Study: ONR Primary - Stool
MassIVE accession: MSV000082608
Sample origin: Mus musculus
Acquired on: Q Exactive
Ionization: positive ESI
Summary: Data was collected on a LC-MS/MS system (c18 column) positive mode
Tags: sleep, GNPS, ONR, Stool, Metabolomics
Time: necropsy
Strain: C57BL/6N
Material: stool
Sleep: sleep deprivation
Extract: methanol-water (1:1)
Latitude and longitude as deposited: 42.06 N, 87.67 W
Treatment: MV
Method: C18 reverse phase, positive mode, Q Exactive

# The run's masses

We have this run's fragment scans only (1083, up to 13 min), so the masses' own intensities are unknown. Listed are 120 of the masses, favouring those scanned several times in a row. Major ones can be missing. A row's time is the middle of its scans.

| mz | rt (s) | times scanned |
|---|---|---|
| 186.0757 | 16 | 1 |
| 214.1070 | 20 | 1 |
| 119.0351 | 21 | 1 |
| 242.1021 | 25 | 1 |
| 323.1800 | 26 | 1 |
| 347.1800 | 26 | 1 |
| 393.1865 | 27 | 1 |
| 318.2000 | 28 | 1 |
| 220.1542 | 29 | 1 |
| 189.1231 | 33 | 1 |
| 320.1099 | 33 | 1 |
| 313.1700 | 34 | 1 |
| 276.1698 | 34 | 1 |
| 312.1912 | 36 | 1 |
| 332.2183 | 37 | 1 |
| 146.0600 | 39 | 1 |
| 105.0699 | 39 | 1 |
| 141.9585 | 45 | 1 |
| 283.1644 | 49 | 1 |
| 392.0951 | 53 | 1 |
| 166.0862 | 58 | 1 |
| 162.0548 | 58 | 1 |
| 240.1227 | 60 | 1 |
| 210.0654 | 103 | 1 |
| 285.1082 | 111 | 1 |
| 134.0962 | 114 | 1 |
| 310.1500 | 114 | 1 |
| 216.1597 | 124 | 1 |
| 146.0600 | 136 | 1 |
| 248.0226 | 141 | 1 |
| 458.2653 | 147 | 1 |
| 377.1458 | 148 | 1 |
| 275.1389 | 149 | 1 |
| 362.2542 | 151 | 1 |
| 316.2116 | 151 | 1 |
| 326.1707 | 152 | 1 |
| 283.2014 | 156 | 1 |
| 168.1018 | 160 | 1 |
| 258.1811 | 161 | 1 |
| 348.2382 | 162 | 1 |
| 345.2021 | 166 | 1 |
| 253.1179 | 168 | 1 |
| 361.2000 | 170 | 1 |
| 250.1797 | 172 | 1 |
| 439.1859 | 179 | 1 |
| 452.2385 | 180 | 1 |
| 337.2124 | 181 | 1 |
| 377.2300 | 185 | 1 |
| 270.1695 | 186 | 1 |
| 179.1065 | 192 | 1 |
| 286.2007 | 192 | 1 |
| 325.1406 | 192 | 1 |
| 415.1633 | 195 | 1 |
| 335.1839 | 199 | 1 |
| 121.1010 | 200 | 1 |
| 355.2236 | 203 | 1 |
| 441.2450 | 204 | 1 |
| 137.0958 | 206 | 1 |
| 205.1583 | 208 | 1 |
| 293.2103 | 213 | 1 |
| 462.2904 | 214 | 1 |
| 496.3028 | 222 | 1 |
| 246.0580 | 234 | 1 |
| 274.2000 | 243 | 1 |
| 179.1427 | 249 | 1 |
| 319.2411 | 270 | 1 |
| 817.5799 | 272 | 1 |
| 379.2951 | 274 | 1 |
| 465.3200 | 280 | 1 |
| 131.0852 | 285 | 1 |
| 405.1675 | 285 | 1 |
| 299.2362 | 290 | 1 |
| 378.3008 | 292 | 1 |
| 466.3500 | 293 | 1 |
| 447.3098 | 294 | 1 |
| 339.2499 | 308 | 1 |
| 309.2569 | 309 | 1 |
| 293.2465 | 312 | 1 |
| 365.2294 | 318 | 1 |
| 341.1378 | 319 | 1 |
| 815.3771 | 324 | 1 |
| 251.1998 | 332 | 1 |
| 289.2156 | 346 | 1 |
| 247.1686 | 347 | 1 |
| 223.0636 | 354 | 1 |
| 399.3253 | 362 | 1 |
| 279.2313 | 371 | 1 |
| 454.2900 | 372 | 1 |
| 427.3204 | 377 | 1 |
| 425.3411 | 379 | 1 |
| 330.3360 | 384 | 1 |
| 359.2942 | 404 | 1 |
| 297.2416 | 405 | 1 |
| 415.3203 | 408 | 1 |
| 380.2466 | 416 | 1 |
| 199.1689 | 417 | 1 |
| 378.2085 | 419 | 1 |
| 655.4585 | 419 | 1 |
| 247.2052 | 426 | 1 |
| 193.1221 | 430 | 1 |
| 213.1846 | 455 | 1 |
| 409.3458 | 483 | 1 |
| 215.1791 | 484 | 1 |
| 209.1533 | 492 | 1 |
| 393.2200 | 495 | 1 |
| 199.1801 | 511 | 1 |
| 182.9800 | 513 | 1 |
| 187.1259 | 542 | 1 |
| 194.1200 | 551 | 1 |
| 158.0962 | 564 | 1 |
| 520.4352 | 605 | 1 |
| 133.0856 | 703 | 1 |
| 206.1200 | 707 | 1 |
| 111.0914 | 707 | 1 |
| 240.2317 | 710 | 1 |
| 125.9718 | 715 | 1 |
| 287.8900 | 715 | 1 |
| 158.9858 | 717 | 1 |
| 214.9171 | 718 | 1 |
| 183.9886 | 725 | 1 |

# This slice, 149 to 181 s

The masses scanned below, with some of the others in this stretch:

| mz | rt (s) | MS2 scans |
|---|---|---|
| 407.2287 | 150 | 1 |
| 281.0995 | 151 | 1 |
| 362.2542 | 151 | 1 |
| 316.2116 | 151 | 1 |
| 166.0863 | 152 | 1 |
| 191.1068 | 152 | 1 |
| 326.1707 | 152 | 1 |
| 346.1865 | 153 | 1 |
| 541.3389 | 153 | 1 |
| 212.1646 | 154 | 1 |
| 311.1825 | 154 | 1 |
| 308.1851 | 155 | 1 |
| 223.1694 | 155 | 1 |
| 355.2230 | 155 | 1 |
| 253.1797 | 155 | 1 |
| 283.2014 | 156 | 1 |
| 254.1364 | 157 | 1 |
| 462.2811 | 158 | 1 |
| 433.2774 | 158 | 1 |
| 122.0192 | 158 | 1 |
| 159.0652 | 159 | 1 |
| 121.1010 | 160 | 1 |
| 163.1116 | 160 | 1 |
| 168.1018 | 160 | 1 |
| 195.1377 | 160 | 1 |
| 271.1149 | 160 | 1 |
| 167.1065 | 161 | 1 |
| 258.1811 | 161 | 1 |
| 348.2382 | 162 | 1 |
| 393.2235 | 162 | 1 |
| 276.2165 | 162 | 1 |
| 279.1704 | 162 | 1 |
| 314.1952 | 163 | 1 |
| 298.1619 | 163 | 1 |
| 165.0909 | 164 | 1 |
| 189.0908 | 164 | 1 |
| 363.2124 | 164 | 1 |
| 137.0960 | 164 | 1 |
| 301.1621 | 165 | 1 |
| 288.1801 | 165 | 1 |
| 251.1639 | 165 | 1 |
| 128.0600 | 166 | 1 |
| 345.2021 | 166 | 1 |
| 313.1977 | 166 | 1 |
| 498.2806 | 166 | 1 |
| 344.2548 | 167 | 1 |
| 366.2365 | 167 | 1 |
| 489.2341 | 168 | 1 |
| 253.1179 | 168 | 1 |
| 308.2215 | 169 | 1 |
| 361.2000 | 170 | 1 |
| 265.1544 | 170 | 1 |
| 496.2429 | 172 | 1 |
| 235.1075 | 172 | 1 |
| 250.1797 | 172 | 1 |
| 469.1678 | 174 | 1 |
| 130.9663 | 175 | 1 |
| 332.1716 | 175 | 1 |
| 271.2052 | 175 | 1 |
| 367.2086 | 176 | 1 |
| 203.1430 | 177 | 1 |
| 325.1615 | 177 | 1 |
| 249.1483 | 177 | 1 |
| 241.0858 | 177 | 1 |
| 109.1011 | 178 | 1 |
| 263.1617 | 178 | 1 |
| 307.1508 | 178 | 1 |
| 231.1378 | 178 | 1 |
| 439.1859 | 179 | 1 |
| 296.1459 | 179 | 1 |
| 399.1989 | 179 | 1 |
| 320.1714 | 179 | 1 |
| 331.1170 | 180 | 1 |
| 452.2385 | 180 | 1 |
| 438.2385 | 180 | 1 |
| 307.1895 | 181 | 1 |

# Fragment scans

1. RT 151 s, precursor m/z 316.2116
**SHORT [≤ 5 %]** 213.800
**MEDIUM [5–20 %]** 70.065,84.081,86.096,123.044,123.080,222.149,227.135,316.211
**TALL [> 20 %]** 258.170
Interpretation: Ion formula probably C16H30NO5+.
Peak assignments: 70.065 = C4H8N+; 84.081 = C5H10N+; 86.096 = C5H12N+; 123.044 = C7H7O2+; 123.080 = C8H11O+; 222.149 = C13H20NO2+; 258.170 = C13H24NO4+; 316.211 = C16H30NO5+ precursor

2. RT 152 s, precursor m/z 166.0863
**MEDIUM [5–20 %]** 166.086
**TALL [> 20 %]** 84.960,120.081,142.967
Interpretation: [M+H]+ of C9H11NO2; a weak lead is Phenylalanine, NC(Cc1ccccc1)C(=O)O or something close to it. Likely class: Carboxylic acids and derivatives.
Peak assignments: 120.081 = C8H10N+; 166.086 = C9H12NO2+ precursor
Candidates for C9H11NO2 [M+H]+, with the chance of each: Phenylalanine, NC(Cc1ccccc1)C(=O)O (0.42); not listed (0.58)

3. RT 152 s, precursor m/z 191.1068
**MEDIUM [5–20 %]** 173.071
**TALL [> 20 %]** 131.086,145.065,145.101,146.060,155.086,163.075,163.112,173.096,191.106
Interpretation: Composition C12H15O2+; not identified further.
Peak assignments: 131.086 = C10H11+; 145.065 = C10H9O+; 145.101 = C11H13+; 155.086 = C12H11+; 163.075 = C10H11O2+; 163.112 = C11H15O+; 173.096 = C12H13O+; 191.106 = C12H15O2+ precursor

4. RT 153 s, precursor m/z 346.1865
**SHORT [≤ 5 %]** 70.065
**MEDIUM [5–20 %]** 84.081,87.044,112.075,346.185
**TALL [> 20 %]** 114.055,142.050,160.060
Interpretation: Small ions: 160.060 C6H10NO4+, 142.050 C6H8NO3+, 114.055 C5H8NO2+, 112.075 C6H10NO+, 87.044 C4H7O2+, 84.081 C5H10N+.

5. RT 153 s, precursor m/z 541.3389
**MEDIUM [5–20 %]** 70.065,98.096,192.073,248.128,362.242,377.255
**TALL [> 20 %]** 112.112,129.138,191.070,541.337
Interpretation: Likely formula C30H44N4O5 ([M+H]+, ion C30H45N4O5+).
Peak assignments: 70.065 = C4H8N+; 98.096 = C6H12N+; 112.112 = C7H14N+; 129.138 = C7H17N2+; 191.070 = C11H11O3+; 248.128 = C14H18NO3+; 362.242 = C20H32N3O3+; 377.255 = C20H33N4O3+; 541.337 = C30H45N4O5+ precursor

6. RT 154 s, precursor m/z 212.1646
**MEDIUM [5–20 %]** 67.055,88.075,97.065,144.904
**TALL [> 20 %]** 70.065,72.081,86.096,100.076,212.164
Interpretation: Ion formula probably C12H22NO2+. This scan alone may not settle the call.
Peak assignments: 67.055 = C5H7+; 70.065 = C4H8N+; 72.081 = C4H10N+; 86.096 = C5H12N+; 88.075 = C4H10NO+; 97.065 = C6H9O+; 100.076 = C5H10NO+; 212.164 = C12H22NO2+ precursor

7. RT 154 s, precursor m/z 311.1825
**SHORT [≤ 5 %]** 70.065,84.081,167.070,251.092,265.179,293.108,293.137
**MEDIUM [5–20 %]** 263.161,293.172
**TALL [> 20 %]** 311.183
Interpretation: Ion formula probably C15H28NaO5+. This scan alone may not settle the call.
Peak assignments: 167.070 = C9H11O3+; 263.161 = C14H24NaO3+; 293.172 = C15H26NaO4+; 311.183 = C15H28NaO5+ precursor

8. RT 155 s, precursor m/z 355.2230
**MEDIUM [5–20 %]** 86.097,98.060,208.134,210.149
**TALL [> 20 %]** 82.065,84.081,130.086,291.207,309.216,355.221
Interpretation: Ion formula probably C18H31N2O5+. This scan alone may not settle the call.
Peak assignments: 82.065 = C5H8N+; 84.081 = C5H10N+; 86.097 = C5H12N+; 98.060 = C5H8NO+; 130.086 = C6H12NO2+; 208.134 = C12H18NO2+; 210.149 = C12H20NO2+; 291.207 = C17H27N2O2+; 309.216 = C17H29N2O3+; 355.221 = C18H31N2O5+ precursor

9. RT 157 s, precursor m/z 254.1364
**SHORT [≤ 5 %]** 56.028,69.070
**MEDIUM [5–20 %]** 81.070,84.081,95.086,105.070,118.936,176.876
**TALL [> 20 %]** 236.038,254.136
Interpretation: Ion formula probably C11H21NNaO4+. This ion alone may not settle the call.

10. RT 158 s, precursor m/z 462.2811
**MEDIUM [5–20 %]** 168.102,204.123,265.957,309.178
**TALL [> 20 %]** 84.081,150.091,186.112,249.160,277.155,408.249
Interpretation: Neutral losses: 3 H2O to 408.249. Small ions: 168.102 C9H14NO2+, 84.081 C5H10N+. Possible markers: 84.081 (lysine or pipecolate immonium).

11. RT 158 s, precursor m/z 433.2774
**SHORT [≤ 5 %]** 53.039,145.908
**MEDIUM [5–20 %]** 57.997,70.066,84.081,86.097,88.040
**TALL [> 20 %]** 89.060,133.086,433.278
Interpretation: Small ions: 133.086 C6H13O3+, 89.060 C4H9O2+, 88.040 C3H6NO2+, 86.097 C5H12N+, 84.081 C5H10N+, 70.066 C4H8N+, 53.039 C4H5+. Possible markers: 133.086 (polyethylene glycol unit), 89.060 (polyethylene glycol unit), 86.097 (leucine or isoleucine immonium).

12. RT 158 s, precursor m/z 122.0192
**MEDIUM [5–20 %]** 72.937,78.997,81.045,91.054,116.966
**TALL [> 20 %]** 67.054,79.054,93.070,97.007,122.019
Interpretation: Unassigned.

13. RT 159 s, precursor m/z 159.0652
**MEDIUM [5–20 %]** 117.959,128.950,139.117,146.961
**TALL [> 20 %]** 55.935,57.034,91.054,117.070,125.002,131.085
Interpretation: Ion formula probably C7H11O4+. This scan alone may not settle the call.

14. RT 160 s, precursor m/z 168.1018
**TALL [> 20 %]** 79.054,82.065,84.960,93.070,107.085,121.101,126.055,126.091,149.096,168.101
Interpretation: Composition C9H14NO2+; not identified further.
Peak assignments: 79.054 = C6H7+; 82.065 = C5H8N+; 93.070 = C7H9+; 107.085 = C8H11+; 126.055 = C6H8NO2+; 126.091 = C7H12NO+; 168.101 = C9H14NO2+ precursor

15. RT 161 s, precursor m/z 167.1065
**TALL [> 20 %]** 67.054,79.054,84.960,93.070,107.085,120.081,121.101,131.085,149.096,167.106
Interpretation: Neutral losses: H2O to 149.096, 2 H2O to 131.085, CH2O2 to 121.101, C2H4O2 to 107.085. Small ions: 149.096 C10H13O+, 121.101 C9H13+, 120.081 C8H10N+, 107.085 C8H11+, 93.070 C7H9+, 79.054 C6H7+, 67.054 C5H7+. Possible markers: 120.081 (phenylalanine immonium).

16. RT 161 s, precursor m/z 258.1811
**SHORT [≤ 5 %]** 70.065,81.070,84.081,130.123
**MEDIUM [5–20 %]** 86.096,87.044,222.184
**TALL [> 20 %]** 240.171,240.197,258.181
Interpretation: Neutral losses: H2O to 240.171. Small ions: 130.123 C7H16NO+, 87.044 C4H7O2+, 86.096 C5H12N+, 84.081 C5H10N+, 81.070 C6H9+, 70.065 C4H8N+. Possible markers: 86.096 (leucine or isoleucine immonium).

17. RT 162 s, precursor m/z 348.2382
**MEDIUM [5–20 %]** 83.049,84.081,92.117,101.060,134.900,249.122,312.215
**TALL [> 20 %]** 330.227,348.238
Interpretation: Likely formula C17H33NO6 ([M+H]+, ion C17H34NO6+). This scan alone may not settle the call.
Peak assignments: 83.049 = C5H7O+; 84.081 = C5H10N+; 101.060 = C5H9O2+; 312.215 = C17H30NO4+; 330.227 = C17H32NO5+; 348.238 = C17H34NO6+ precursor

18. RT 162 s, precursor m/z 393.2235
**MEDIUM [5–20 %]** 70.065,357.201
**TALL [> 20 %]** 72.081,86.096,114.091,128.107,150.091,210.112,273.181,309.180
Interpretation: Likely formula C17H32N2O8 ([M+H]+, ion C17H33N2O8+).
Peak assignments: 70.065 = C4H8N+; 72.081 = C4H10N+; 86.096 = C5H12N+; 114.091 = C6H12NO+; 128.107 = C7H14NO+; 150.091 = C9H12NO+; 210.112 = C11H16NO3+; 273.181 = C13H25N2O4+; 309.180 = C16H25N2O4+; 357.201 = C17H29N2O6+

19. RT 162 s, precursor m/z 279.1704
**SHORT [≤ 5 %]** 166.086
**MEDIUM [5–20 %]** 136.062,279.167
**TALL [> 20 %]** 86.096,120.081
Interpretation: [M+H]+ of C15H22N2O3; a weak lead is H-Phe-Leu-OH, CC(C)CC(NC(=O)C(N)Cc1ccccc1)C(=O)O or something close to it. Likely class: Carboxylic acids and derivatives.
Peak assignments: 86.096 = C5H12N+; 120.081 = C8H10N+; 166.086 = C9H12NO2+; 279.167 = C15H23N2O3+ precursor

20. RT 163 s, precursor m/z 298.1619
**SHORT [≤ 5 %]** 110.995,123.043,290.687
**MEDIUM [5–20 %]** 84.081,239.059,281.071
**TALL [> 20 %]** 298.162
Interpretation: Ion formula probably C13H25NNaO5+. This ion alone may not settle the call.

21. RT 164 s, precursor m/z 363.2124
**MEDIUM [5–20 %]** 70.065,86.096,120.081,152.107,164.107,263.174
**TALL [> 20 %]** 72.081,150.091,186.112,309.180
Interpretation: Likely formula C16H30N2O7 ([M+H]+, ion C16H31N2O7+).
Peak assignments: 70.065 = C4H8N+; 72.081 = C4H10N+; 86.096 = C5H12N+; 120.081 = C8H10N+; 150.091 = C9H12NO+; 152.107 = C9H14NO+; 164.107 = C10H14NO+; 186.112 = C9H16NO3+; 309.180 = C16H25N2O4+

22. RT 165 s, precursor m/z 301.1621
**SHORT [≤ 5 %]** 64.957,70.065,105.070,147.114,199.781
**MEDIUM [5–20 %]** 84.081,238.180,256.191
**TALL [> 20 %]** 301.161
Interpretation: Small ions: 105.070 C8H9+, 84.081 C5H10N+, 70.065 C4H8N+. Possible markers: 84.081 (lysine or pipecolate immonium), 70.065 (proline immonium).

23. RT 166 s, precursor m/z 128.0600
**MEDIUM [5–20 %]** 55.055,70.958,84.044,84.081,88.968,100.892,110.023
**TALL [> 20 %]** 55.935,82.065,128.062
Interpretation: Small ions: 55.055 C4H7+.

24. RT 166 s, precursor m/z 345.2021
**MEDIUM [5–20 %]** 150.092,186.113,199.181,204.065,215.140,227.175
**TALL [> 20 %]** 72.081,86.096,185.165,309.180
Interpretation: Elutes with scan 21, and the two masses fit one molecule, C16H30N2O7, as [M+H]+ there and [M+H-H2O]+ here. That would make the ion C16H29N2O6+.
Peak assignments: 72.081 = C4H10N+; 86.096 = C5H12N+; 150.092 = C9H12NO+; 185.165 = C10H21N2O+; 186.113 = C9H16NO3+; 199.181 = C11H23N2O+; 215.140 = C10H19N2O3+; 227.175 = C12H23N2O2+; 309.180 = C16H25N2O4+

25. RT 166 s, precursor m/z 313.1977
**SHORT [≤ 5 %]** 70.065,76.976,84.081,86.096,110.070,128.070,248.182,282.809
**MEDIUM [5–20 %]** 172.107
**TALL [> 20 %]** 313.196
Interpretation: Small ions: 86.096 C5H12N+, 84.081 C5H10N+, 70.065 C4H8N+. Possible markers: 86.096 (leucine or isoleucine immonium), 84.081 (lysine or pipecolate immonium), 70.065 (proline immonium).

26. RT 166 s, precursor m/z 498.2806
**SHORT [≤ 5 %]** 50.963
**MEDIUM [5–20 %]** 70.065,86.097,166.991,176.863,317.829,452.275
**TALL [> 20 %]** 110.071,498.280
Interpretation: Ion formula probably C24H40N3O8+. Likely class: Carboxylic acids and derivatives. This scan alone may not settle the call.
Peak assignments: 70.065 = C4H8N+; 86.097 = C5H12N+; 110.071 = C5H8N3+; 452.275 = C23H38N3O6+; 498.280 = C24H40N3O8+ precursor

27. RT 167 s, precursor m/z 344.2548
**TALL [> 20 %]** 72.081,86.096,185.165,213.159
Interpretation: Likely formula C17H33N3O4 ([M+H]+, ion C17H34N3O4+). Likely class: Polypeptides.
Peak assignments: 72.081 = C4H10N+; 86.096 = C5H12N+; 185.165 = C10H21N2O+; 213.159 = C11H21N2O2+
Candidates for C17H33N3O4 [M+H]+, with the chance of each: Val-Ile-Ile, CCC(C)C(NC(=O)C(NC(=O)C(N)C(C)C)C(C)CC)C(=O)O (0.06); Val-Ile-Leu, CCC(C)C(NC(=O)C(N)C(C)C)C(=O)NC(CC(C)C)C(=O)O (0.04); Val-Leu-Ile, CCC(C)C(NC(=O)C(CC(C)C)NC(=O)C(N)C(C)C)C(=O)O (0.03); not listed (0.87)

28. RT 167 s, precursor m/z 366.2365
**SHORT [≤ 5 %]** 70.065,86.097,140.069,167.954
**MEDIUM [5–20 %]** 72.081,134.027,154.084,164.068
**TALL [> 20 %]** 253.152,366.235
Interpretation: Elutes with scan 27, and the two masses fit one molecule, C17H33N3O4, as [M+H]+ there and [M+Na]+ here. The ion is then C17H33N3NaO4+.
Peak assignments: 70.065 = C4H8N+; 72.081 = C4H10N+; 86.097 = C5H12N+; 140.069 = C5H11NNaO2+; 154.084 = C6H13NNaO2+; 164.068 = C7H11NNaO2+; 253.152 = C11H22N2NaO3+; 366.235 = C17H33N3NaO4+ precursor

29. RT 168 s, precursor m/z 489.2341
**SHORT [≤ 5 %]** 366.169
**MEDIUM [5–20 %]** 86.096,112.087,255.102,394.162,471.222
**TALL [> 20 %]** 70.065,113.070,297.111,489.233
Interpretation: Small ions: 113.070 C5H9N2O+, 112.087 C5H10N3+, 86.096 C5H12N+, 70.065 C4H8N+. Possible markers: 70.065 (proline immonium). Candidate ion formulas, none certain: C24H33N4O7+ 0.23.

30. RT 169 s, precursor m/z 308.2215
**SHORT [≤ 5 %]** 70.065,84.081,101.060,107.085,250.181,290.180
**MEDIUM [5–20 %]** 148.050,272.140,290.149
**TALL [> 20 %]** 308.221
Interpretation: Composition C18H30NO3+; not identified further. This scan alone may not settle the call.

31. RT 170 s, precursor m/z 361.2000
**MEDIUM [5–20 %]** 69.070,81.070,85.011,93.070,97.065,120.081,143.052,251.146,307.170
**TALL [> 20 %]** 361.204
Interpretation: Small ions: 120.081 C8H10N+, 97.065 C6H9O+, 93.070 C7H9+, 81.070 C6H9+, 69.070 C5H9+. Possible markers: 120.081 (phenylalanine immonium).

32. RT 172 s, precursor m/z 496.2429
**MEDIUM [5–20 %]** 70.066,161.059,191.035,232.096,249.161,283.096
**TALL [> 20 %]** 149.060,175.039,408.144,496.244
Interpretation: Likely formula C27H33N3O6 ([M+H]+, ion C27H34N3O6+). This scan alone may not settle the call.
Peak assignments: 70.066 = C4H8N+; 149.060 = C9H9O2+; 161.059 = C10H9O2+; 175.039 = C10H7O3+; 191.035 = C10H7O4+; 232.096 = C13H14NO3+; 283.096 = C17H15O4+; 408.144 = C23H22NO6+; 496.244 = C27H34N3O6+ precursor
Candidates for C27H33N3O6 [M+H]+, with the chance of each: COc1ccc2cc1Oc1cc(cc(OC)c1O)C=CC(=O)NCCCCNCCCNC(=O)C=C2 (0.06); COc1cc2ccc1Oc1cc(cc(OC)c1O)C=CC(=O)NCCCCNCCCNC(=O)C=C2 (in silico) (0.04); COc1c2ccc(c1OC)Oc1cc(ccc1O)C=CC(=O)NCCCNCCCCNC(=O)C=C2 (0.03); not listed (0.87)

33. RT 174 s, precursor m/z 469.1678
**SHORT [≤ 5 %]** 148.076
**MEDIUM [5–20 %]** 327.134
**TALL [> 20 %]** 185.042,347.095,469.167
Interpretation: Ion formula probably C20H30NaO11+.
Peak assignments: 185.042 = C6H10NaO5+; 347.095 = C12H20NaO10+; 469.167 = C20H30NaO11+ precursor
Candidates for C20H30O11 [M+Na]+, with the chance of each: Cc1ccc(OC2OC(CO)C(O)C(O)C2OC2OC(CO)C(O)C(O)C2O)cc1C (in silico) (0.09); Phenethyl sophoroside, OCC1OC(OC2C(OCCc3ccccc3)OC(CO)C(O)C2O)C(O)C(O)C1O (0.04); not listed (0.87)

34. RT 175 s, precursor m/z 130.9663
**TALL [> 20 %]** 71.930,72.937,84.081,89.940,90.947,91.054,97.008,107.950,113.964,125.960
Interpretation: Reads as inorganic or metal-containing ion.

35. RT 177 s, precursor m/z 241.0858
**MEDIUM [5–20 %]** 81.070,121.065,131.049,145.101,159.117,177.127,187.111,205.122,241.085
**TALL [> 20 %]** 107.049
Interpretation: Composition C15H13O3+; not identified further.
Peak assignments: 107.049 = C7H7O+; 121.065 = C8H9O+; 131.049 = C9H7O+; 241.085 = C15H13O3+ precursor

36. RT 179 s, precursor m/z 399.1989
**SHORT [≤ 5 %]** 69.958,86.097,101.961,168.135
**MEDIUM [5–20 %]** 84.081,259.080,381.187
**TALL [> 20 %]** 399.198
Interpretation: Best formula C22H24F2N4O as [M+H]+; not identified further.
Peak assignments: 84.081 = C5H10N+; 86.097 = C5H12N+; 381.187 = C22H23F2N4+; 399.198 = C22H25F2N4O+ precursor

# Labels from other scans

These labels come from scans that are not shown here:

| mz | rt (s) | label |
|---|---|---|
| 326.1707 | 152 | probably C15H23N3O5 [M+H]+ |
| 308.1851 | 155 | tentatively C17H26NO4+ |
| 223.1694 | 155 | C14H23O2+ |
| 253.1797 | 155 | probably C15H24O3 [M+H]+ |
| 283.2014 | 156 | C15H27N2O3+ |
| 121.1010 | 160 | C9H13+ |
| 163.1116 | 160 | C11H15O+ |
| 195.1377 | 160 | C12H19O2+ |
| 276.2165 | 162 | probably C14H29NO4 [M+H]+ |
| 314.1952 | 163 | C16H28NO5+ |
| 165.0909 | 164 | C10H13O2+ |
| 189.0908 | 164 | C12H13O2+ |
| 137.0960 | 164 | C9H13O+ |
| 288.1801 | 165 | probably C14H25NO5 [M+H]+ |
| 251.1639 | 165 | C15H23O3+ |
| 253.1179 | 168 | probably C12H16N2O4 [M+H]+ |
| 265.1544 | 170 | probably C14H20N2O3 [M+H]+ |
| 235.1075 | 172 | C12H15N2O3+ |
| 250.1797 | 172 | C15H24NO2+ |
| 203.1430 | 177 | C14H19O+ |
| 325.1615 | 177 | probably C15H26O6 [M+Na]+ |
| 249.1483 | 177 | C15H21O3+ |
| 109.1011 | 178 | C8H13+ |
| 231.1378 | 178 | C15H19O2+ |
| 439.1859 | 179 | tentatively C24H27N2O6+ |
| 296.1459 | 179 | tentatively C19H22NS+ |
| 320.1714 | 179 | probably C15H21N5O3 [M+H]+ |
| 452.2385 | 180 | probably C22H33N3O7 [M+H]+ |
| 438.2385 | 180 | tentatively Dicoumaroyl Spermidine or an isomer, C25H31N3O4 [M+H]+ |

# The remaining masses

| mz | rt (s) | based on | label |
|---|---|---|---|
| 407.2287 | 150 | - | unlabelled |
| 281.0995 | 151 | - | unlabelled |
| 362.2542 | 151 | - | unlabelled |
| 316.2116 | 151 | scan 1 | tentatively C16H30NO5+ |
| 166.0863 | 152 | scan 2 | tentatively Phenylalanine or an isomer, C9H11NO2 [M+H]+ |
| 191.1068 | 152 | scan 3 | C12H15O2+ |
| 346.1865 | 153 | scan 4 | unlabelled |
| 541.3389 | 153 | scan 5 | probably C30H44N4O5 [M+H]+ |
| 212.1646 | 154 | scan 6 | tentatively C12H22NO2+ |
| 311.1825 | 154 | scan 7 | tentatively C15H28NaO5+ |
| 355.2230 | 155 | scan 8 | tentatively C18H31N2O5+ |
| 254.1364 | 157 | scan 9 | tentatively C11H21NNaO4+ |
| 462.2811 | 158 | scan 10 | unlabelled |
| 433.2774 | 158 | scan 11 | unlabelled |
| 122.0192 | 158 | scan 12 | unlabelled |
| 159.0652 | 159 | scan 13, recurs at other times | tentatively C7H11O4+ (perhaps background, or a peak's tail) |
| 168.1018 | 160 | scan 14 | C9H14NO2+ |
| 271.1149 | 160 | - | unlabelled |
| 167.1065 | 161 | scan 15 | unlabelled |
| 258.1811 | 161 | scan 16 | unlabelled |
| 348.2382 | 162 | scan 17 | probably C17H33NO6 [M+H]+ |
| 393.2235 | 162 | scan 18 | probably C17H32N2O8 [M+H]+ |
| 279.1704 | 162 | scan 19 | tentatively H-Phe-Leu-OH or an isomer, C15H22N2O3 [M+H]+ |
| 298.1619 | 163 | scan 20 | tentatively C13H25NNaO5+ |
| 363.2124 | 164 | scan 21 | probably C16H30N2O7 [M+H]+ |
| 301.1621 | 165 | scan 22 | unlabelled |
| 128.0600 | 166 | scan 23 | unlabelled |
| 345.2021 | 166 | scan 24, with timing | probably [M+H-H2O]+ of the molecule that gives 363.2124 (C16H30N2O7) |
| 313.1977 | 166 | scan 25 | unlabelled |
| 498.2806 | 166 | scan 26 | tentatively C24H40N3O8+ |
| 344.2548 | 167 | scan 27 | probably C17H33N3O4 [M+H]+ |
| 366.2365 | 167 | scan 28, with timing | probably [M+Na]+ of the molecule that gives 344.2548 (C17H33N3O4) |
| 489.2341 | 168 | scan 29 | unlabelled |
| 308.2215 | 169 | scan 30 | probably C18H30NO3+ |
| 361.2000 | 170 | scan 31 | unlabelled |
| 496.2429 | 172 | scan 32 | probably C27H33N3O6 [M+H]+ |
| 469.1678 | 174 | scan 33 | tentatively C20H30NaO11+ |
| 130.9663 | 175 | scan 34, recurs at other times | probably an inorganic or metal-containing ion (perhaps background, or a peak's tail) |
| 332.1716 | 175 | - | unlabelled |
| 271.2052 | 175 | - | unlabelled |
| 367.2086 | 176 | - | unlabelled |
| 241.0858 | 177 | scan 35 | C15H13O3+ |
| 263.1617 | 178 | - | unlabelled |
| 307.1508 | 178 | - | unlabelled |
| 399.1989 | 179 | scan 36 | probably C22H24F2N4O [M+H]+ |
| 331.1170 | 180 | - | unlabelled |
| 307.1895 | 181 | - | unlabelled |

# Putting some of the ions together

- At 164 s, 2 masses probably come from one molecule, C16H30N2O7: 363.2124 [M+H]+ and 345.2021 [M+H-H2O]+.
- At 167 s, 2 masses probably come from one molecule, C17H33N3O4: 344.2548 [M+H]+ and 366.2365 [M+Na]+.